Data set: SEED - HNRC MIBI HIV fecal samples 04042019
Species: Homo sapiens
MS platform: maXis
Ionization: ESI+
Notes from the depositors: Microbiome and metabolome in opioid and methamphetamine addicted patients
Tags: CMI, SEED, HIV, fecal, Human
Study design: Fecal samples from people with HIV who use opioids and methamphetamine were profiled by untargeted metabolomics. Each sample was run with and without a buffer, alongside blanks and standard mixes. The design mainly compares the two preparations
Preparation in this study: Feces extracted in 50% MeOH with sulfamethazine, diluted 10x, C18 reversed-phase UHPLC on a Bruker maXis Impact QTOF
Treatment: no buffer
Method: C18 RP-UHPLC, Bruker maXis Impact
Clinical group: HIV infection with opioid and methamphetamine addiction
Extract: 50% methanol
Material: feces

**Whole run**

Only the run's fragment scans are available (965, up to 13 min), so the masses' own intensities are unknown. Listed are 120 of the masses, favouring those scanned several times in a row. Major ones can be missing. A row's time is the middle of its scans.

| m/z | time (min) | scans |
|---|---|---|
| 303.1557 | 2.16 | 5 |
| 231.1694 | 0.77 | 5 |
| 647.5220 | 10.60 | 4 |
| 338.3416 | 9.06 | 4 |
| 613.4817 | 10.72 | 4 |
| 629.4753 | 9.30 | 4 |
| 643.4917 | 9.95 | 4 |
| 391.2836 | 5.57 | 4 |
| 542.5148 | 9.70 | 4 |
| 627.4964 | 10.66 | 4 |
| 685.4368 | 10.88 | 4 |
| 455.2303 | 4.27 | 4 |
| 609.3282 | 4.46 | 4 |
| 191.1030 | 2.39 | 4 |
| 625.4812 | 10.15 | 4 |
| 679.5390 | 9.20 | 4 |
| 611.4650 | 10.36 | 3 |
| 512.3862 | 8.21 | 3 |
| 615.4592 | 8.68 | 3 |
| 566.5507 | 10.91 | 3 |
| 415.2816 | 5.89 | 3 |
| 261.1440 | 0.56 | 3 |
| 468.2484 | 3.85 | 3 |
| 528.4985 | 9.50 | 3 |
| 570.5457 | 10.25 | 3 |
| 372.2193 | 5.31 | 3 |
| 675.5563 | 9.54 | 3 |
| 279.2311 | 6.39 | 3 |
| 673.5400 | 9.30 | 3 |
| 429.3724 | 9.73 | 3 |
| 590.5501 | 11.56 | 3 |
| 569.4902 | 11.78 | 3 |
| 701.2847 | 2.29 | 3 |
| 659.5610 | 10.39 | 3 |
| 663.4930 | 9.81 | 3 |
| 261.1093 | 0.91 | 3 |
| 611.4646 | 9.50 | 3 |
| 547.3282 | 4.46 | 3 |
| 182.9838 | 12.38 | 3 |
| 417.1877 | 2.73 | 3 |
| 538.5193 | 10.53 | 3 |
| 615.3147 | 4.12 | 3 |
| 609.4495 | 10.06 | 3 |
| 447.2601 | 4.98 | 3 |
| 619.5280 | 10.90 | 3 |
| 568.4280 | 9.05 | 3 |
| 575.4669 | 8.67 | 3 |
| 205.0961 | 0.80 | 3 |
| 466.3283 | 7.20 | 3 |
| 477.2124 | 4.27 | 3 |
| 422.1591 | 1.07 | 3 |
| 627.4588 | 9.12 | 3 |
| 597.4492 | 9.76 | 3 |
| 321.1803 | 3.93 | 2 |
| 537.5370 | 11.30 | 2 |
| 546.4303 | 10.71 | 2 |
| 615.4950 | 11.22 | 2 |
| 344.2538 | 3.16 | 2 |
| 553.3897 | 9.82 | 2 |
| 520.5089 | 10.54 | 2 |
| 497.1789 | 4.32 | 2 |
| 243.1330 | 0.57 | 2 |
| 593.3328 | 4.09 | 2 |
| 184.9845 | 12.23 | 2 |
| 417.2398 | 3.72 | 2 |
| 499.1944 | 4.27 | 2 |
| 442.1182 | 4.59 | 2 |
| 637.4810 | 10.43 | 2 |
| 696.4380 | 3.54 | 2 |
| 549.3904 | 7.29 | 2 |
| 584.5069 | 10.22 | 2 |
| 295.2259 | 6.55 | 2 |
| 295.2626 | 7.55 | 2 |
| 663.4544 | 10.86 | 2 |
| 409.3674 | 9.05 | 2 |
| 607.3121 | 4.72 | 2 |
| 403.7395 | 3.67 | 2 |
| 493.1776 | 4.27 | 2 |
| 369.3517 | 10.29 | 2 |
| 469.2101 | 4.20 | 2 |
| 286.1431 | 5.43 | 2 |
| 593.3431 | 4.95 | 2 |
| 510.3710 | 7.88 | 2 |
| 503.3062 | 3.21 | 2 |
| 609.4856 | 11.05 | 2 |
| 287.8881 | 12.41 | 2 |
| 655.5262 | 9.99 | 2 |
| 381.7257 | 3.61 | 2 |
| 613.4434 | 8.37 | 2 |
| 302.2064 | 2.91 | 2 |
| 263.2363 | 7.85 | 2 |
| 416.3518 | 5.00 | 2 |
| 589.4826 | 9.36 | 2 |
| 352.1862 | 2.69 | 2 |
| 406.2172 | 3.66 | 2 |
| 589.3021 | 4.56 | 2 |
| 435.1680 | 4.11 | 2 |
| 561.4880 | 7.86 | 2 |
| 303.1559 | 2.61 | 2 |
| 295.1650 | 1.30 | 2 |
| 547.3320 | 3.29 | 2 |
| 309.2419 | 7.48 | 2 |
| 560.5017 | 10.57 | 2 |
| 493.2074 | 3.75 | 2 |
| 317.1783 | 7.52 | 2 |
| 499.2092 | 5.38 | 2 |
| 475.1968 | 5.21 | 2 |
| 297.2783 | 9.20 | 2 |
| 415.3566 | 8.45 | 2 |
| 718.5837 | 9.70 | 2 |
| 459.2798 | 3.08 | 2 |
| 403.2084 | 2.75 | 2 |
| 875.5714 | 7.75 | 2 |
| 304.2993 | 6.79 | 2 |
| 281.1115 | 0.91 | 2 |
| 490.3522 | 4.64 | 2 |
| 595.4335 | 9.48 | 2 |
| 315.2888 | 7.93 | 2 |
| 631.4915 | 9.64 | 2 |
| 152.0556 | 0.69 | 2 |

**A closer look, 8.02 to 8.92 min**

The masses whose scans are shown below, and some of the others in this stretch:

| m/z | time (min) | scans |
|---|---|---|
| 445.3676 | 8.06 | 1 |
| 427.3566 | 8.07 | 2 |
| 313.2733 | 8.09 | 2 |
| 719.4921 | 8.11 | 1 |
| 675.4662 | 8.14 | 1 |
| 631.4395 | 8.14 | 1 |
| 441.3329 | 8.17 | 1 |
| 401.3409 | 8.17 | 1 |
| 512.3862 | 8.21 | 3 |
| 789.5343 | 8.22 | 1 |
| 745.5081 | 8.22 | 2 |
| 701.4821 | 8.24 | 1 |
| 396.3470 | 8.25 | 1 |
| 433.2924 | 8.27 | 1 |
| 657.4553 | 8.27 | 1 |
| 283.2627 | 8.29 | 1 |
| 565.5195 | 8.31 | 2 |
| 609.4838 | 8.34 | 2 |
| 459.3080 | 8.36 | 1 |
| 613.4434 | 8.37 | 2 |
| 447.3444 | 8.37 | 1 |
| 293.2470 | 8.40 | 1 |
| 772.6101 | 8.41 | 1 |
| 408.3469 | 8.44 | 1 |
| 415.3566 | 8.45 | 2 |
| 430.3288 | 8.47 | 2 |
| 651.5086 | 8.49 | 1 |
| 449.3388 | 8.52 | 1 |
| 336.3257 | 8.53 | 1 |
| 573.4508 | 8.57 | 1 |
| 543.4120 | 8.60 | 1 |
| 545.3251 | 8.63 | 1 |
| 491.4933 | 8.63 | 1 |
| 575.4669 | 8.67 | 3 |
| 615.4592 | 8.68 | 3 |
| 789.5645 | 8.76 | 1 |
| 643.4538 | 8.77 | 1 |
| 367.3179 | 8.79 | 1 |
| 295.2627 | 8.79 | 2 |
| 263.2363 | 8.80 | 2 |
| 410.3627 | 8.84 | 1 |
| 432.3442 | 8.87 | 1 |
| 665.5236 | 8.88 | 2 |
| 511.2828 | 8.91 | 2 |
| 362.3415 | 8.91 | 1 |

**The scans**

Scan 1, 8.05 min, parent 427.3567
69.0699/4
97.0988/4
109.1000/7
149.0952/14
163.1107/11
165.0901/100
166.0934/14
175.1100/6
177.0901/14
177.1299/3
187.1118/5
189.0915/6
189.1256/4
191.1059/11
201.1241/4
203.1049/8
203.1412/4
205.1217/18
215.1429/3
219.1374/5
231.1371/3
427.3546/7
Composition C29H47O2+; not identified further. Class: Prenol lipids.
Peaks:
  427.3546 C29H47O2+ precursor
  219.1374 C14H19O2+
  205.1217 C13H17O2+
  203.1412 C14H19O+
  203.1049 C13H15O2+
  191.1059 C12H15O2+
  177.0901 C11H13O2+
  175.1100 C12H15O+
  165.0901 C10H13O2+
  163.1107 C11H15O+
  149.0952 C10H13O+
  109.1000 C8H13+
Chance of each structure for C29H46O2 [M+H]+:
  CC(C)=CCCC(C)=CCCC(C)CCCC1(C)CCc2c(C)c(O)c(C)c(C)c2O1 48%
  something else 52%

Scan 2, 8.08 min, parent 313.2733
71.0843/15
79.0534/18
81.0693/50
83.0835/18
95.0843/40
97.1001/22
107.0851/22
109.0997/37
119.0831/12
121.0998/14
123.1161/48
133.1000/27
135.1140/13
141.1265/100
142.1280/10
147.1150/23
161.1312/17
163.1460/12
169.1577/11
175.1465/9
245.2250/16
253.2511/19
Composition C19H37O3+; not identified further. Class: Fatty Acyls.
Peaks:
  253.2511 C17H33O+
  245.2250 C18H29+
  169.1577 C11H21O+
  163.1460 C12H19+
  161.1312 C12H17+
  147.1150 C11H15+
  141.1265 C9H17O+
  133.1000 C10H13+
  123.1161 C9H15+
  121.0998 C9H13+
  109.0997 C8H13+
  107.0851 C8H11+
  97.1001 C7H13+
  95.0843 C7H11+
  81.0693 C6H9+
  79.0534 C6H7+
  71.0843 C5H11+

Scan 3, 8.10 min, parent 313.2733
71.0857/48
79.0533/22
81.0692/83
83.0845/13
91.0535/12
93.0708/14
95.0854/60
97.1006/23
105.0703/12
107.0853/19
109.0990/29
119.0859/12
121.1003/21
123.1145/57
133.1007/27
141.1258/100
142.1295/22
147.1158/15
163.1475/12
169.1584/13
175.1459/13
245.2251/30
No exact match. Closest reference: FA 18:1;O2 ([M+H-H2O]+ 297.2424), shifted by +16.0313 (+CH4). (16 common, 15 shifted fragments) That gives C19H37O3+. The scaffold is a hypothesis.
Peaks:
  163.1475 C12H19+
  147.1158 C11H15+
  141.1258 C9H17O+
  133.1007 C10H13+
  121.1003 C9H13+
  107.0853 C8H11+
  97.1006 C7H13+
  95.0854 C7H11+
  91.0535 C7H7+
  83.0845 C6H11+
  81.0692 C6H9+
  79.0533 C6H7+
  71.0857 C5H11+

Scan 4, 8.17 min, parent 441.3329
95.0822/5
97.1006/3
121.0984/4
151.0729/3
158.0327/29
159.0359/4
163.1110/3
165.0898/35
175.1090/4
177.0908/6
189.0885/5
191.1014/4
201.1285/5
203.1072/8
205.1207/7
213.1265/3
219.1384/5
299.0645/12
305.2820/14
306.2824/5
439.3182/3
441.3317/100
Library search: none. No confident formula. Low-mass fragments fit 163.1110 C11H15O+, 97.1006 C7H13+.

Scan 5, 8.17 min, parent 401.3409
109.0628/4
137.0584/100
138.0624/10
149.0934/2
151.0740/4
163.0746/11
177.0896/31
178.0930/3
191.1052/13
Composition C27H45O2+; not identified further. Class: Prenol lipids.
Peaks:
  191.1052 C12H15O2+
  177.0896 C11H13O2+
  163.0746 C10H11O2+
  151.0740 C9H11O2+
  137.0584 C8H9O2+

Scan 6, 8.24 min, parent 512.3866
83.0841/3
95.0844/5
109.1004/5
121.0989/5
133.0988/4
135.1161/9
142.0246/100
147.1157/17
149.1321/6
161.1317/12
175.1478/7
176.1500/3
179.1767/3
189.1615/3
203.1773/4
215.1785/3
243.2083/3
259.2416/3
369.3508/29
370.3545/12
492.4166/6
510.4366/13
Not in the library, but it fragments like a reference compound (CC(C)CCCC(C)C1CCC2C3CC=C4CC(OP(=O)(O)OCCN)CCC4(C)C3CCC12C) offset by +2.0157 = +H2. 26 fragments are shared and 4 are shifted. That gives C29H54NO4P ([M+H]+). Likely change: two more hydrogens (a reduced form). Treat the relationship as a lead only.
Peaks:
  243.2083 C18H27+
  215.1785 C16H23+
  203.1773 C15H23+
  189.1615 C14H21+
  161.1317 C12H17+
  149.1321 C11H17+
  147.1157 C11H15+
  142.0246 C2H9NO4P+
  135.1161 C10H15+
  109.1004 C8H13+
  95.0844 C7H11+
  83.0841 C6H11+

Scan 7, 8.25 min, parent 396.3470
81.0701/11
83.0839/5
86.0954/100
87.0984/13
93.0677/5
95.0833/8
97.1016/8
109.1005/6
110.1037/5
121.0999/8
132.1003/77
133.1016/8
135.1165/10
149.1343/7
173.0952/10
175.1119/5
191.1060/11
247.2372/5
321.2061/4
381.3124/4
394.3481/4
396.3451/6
[M+H]+ of FA 18:1 amide of leucine, C24H45NO3.
Peaks:
  396.3451 C24H46NO3+ precursor
  191.1060 C12H15O2+
  173.0952 C12H13O+
  135.1165 C10H15+
  132.1003 C6H14NO2+
  121.0999 C9H13+
  109.1005 C8H13+
  86.0954 C5H12N+
  83.0839 C6H11+
  81.0701 C6H9+

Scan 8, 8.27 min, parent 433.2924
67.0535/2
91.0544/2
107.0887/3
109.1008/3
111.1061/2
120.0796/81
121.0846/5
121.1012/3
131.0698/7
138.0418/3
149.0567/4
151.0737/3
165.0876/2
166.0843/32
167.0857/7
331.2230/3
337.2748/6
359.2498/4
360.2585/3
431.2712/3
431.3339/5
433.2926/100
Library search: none. No confident formula. Low-mass fragments fit 131.0698 C6H11O3+, 120.0796 C8H10N+. Commonly read as 120.0796 (phenylalanine immonium), though other structures fit.

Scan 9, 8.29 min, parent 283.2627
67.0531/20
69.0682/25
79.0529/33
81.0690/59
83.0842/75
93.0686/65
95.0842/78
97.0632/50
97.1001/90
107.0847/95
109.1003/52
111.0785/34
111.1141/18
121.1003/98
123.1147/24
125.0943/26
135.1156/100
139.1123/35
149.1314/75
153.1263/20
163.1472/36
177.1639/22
C18H35O2+; most likely C18H34O2 as [M+H]+. No structure assigned. Class: Fatty Acyls.
Peaks:
  153.1263 C10H17O+
  149.1314 C11H17+
  135.1156 C10H15+
  125.0943 C8H13O+
  121.1003 C9H13+
  111.0785 C7H11O+
  109.1003 C8H13+
  107.0847 C8H11+
  97.1001 C7H13+
  97.0632 C6H9O+
  95.0842 C7H11+
  93.0686 C7H9+
  83.0842 C6H11+
  81.0690 C6H9+
  79.0529 C6H7+
  67.0531 C5H7+

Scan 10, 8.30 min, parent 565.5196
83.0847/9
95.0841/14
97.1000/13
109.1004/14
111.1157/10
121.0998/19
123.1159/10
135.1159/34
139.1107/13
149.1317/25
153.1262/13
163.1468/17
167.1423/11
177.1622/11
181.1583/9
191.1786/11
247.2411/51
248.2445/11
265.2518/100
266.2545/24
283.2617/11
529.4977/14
Elutes with scan 9, and together they fit one molecule, C18H34O2, as [M+H]+ there and [2M+H]+ here. The ion is then C36H69O4+.
Peaks:
  283.2617 C18H35O2+
  265.2518 C18H33O+
  247.2411 C18H31+
  191.1786 C14H23+
  177.1622 C13H21+
  167.1423 C11H19O+
  163.1468 C12H19+
  153.1262 C10H17O+
  149.1317 C11H17+
  139.1107 C9H15O+
  135.1159 C10H15+
  123.1159 C9H15+
  121.0998 C9H13+
  111.1157 C8H15+
  109.1004 C8H13+
  97.1000 C7H13+
  95.0841 C7H11+
  83.0847 C6H11+

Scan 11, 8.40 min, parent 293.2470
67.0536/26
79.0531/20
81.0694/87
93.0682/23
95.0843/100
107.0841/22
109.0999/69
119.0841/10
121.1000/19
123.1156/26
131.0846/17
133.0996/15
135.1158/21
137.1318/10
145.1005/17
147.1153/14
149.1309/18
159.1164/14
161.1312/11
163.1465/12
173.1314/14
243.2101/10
A weak lead: FA 18:3 methyl ester, C19H32O2, [M+H]+.
Peaks:
  243.2101 C18H27+
  163.1465 C12H19+
  161.1312 C12H17+
  159.1164 C12H15+
  149.1309 C11H17+
  147.1153 C11H15+
  145.1005 C11H13+
  137.1318 C10H17+
  135.1158 C10H15+
  133.0996 C10H13+
  131.0846 C10H11+
  123.1156 C9H15+
  121.1000 C9H13+
  119.0841 C9H11+
  109.0999 C8H13+
  107.0841 C8H11+
  95.0843 C7H11+
  93.0682 C7H9+
  81.0694 C6H9+
  79.0531 C6H7+
  67.0536 C5H7+

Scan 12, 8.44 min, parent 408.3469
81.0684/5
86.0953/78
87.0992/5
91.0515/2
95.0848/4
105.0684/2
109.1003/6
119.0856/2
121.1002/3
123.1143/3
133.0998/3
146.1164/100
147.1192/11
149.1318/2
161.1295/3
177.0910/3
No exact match. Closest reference: FA 18:2 amide of leucine ([M+H]+ 394.3316), shifted by +14.0157 (+CH2). 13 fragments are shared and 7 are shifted. Ion C25H46NO3+, neutral C25H45NO3. Likely change: one more CH2 (methylated form or homolog).
Peaks:
  149.1318 C11H17+
  146.1164 C7H16NO2+
  133.0998 C10H13+
  121.1002 C9H13+
  109.1003 C8H13+
  105.0684 C8H9+
  95.0848 C7H11+
  86.0953 C5H12N+
  81.0684 C6H9+

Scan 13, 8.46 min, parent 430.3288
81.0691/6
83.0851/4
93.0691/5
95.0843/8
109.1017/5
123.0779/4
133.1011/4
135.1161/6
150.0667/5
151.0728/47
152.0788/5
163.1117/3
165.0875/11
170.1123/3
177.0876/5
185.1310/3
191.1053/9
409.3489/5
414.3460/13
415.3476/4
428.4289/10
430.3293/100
Elutes with scan 12, and together they fit one molecule, C25H45NO3, as [M+H]+ there and [M+Na]+ here. Without that clue: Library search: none. No confident formula. Low-mass fragments fit 135.1161 C10H15+, 95.0843 C7H11+, 93.0691 C7H9+, 83.0851 C6H11+, 81.0691 C6H9+.

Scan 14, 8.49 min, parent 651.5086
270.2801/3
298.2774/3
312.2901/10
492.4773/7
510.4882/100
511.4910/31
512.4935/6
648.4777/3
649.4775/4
A weak lead: PE-Cer 32:0;O3, C34H71N2O7P, [M+H]+.

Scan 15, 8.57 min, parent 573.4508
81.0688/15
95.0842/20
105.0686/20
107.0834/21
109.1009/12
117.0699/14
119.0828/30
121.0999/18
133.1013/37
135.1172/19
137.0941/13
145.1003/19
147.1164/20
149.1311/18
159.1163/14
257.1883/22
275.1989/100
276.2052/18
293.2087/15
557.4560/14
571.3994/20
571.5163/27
Composition C36H61O5+; not identified further.
Peaks:
  293.2087 C18H29O3+
  275.1989 C18H27O2+
  257.1883 C18H25O+
  159.1163 C12H15+
  149.1311 C11H17+
  147.1164 C11H15+
  145.1003 C11H13+
  137.0941 C9H13O+
  121.0999 C9H13+
  109.1009 C8H13+
  105.0686 C8H9+
  95.0842 C7H11+
  81.0688 C6H9+

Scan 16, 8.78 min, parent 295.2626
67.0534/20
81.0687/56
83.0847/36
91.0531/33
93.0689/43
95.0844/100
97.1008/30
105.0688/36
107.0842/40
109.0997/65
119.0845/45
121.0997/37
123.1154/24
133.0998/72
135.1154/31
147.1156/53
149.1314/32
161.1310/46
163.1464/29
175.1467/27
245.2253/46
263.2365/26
C19H35O2+; most likely C19H34O2 as [M+H]+. No structure assigned. Class: Fatty Acyls.
Peaks:
  245.2253 C18H29+
  163.1464 C12H19+
  161.1310 C12H17+
  149.1314 C11H17+
  147.1156 C11H15+
  135.1154 C10H15+
  133.0998 C10H13+
  123.1154 C9H15+
  121.0997 C9H13+
  119.0845 C9H11+
  109.0997 C8H13+
  107.0842 C8H11+
  105.0688 C8H9+
  97.1008 C7H13+
  95.0844 C7H11+
  93.0689 C7H9+
  91.0531 C7H7+
  83.0847 C6H11+
  81.0687 C6H9+
  67.0534 C5H7+

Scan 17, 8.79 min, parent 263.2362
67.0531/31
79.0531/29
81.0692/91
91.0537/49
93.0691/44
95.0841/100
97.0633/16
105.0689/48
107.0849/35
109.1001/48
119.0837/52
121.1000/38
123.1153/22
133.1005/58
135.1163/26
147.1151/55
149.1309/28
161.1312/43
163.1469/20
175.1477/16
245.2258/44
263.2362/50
Composition C18H31O+; not identified further.
Peaks:
  263.2362 C18H31O+ precursor
  163.1469 C12H19+
  161.1312 C12H17+
  149.1309 C11H17+
  147.1151 C11H15+
  135.1163 C10H15+
  133.1005 C10H13+
  123.1153 C9H15+
  121.1000 C9H13+
  119.0837 C9H11+
  109.1001 C8H13+
  107.0849 C8H11+
  105.0689 C8H9+
  97.0633 C6H9O+
  95.0841 C7H11+
  93.0691 C7H9+
  91.0537 C7H7+
  81.0692 C6H9+
  79.0531 C6H7+
  67.0531 C5H7+

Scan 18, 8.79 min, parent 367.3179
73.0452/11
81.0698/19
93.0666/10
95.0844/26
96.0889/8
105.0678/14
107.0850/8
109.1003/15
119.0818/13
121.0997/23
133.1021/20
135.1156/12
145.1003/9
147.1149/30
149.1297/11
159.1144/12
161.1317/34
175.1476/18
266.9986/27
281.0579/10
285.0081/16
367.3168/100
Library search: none. No confident formula. Low-mass fragments fit 161.1317 C12H17+, 147.1149 C11H15+, 145.1003 C11H13+, 135.1156 C10H15+, 121.0997 C9H13+, 109.1003 C8H13+, 107.0850 C8H11+, 95.0844 C7H11+, 81.0698 C6H9+.

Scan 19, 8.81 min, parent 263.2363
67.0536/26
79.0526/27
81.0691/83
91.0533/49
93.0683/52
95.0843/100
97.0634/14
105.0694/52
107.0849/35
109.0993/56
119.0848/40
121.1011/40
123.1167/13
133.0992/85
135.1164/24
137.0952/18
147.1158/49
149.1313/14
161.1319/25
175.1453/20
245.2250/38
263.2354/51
Composition C18H31O+; not identified further. Class: Fatty Acyls.
Peaks:
  263.2354 C18H31O+ precursor
  245.2250 C18H29+
  161.1319 C12H17+
  149.1313 C11H17+
  147.1158 C11H15+
  137.0952 C9H13O+
  135.1164 C10H15+
  133.0992 C10H13+
  123.1167 C9H15+
  119.0848 C9H11+
  109.0993 C8H13+
  107.0849 C8H11+
  105.0694 C8H9+
  97.0634 C6H9O+
  95.0843 C7H11+
  93.0683 C7H9+
  91.0533 C7H7+
  81.0691 C6H9+
  79.0526 C6H7+
  67.0536 C5H7+

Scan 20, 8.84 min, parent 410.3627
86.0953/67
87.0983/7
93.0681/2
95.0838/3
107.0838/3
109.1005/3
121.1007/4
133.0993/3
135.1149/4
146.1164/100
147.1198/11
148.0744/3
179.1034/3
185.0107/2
[M+H]+ of C25H47NO3; a weak lead is CCCCCCCCC=CCCCCCCCC(=O)NC(CC(C)C)C(=O)OC or something close to it. Class: Carboxylic acids and derivatives.
Peaks:
  146.1164 C7H16NO2+
  135.1149 C10H15+
  121.1007 C9H13+
  86.0953 C5H12N+

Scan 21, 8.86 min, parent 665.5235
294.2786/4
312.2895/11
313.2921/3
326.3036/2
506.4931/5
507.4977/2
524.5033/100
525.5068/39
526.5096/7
C35H74N2O7P+; most likely C35H73N2O7P as [M+H]+. No structure assigned. Class: Organic phosphoric acids and derivatives.

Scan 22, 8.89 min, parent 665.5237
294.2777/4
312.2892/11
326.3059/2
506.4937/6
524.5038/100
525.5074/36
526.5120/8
C35H74N2O7P+; most likely C35H73N2O7P as [M+H]+. No structure assigned. Class: Organic phosphoric acids and derivatives.

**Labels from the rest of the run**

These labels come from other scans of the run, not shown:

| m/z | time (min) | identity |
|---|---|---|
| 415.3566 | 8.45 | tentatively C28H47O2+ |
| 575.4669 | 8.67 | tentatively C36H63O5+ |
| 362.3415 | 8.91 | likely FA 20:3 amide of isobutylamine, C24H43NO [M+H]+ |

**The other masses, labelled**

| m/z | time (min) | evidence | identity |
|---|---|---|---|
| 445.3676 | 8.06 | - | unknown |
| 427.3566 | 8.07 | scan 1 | C29H47O2+ |
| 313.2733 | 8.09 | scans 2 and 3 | C19H37O3+ |
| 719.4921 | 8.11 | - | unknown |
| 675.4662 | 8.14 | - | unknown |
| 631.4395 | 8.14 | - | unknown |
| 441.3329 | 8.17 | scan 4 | unknown |
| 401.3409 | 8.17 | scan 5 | C27H45O2+ |
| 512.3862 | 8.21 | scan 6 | probably C29H54NO4P [M+H]+ |
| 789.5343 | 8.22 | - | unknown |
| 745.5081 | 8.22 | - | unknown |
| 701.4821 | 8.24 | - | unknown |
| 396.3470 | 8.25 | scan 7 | FA 18:1 amide of leucine, C24H45NO3 [M+H]+ |
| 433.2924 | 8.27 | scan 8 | unknown |
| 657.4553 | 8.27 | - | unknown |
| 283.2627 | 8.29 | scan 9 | probably C18H34O2 [M+H]+ |
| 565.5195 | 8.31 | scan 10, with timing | probably [2M+H]+ of the molecule that gives 283.2627 (C18H34O2) |
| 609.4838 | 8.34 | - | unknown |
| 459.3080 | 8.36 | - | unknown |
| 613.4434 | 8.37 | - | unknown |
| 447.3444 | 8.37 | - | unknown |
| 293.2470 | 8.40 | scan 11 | tentatively FA 18:3 methyl ester, C19H32O2 [M+H]+ |
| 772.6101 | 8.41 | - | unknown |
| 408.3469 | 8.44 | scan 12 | probably C25H45NO3 [M+H]+ |
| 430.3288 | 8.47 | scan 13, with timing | probably [M+Na]+ of the molecule that gives 408.3469 (C25H45NO3) |
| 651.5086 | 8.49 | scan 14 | tentatively PE-Cer 32:0;O3, C34H71N2O7P [M+H]+ |
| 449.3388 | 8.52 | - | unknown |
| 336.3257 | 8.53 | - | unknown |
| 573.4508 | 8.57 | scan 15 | C36H61O5+ |
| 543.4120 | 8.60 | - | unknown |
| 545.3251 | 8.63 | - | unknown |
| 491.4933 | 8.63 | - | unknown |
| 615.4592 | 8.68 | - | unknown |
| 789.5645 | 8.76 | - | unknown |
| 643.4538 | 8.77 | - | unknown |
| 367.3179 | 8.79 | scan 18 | unknown |
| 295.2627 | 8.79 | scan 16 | probably C19H34O2 [M+H]+ |
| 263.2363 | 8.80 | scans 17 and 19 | C18H31O+ |
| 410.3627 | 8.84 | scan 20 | tentatively CCCCCCCCC=CCCCCCCCC(=O)NC(CC(C)C)C(=O)OC or an isomer, C25H47NO3 [M+H]+ |
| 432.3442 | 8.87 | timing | probably [M+Na]+ of the molecule that gives 410.3627 (tentatively CCCCCCCCC=CCCCCCCCC(=O)NC(CC(C)C)C(=O)OC or an isomer) |
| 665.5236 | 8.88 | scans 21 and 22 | probably C35H73N2O7P [M+H]+ |
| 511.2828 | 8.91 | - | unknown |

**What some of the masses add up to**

- At 8.29 min, 2 masses probably come from one molecule, C18H34O2: 283.2627 [M+H]+ and 565.5195 [2M+H]+.
- At 8.44 min, 2 masses probably come from one molecule, C25H45NO3: 408.3469 [M+H]+ and 430.3288 [M+Na]+.
- At 8.84 min, 2 masses probably come from one molecule, tentatively CCCCCCCCC=CCCCCCCCC(=O)NC(CC(C)C)C(=O)OC or an isomer (C25H47NO3): 410.3627 [M+H]+ and 432.3442 [M+Na]+.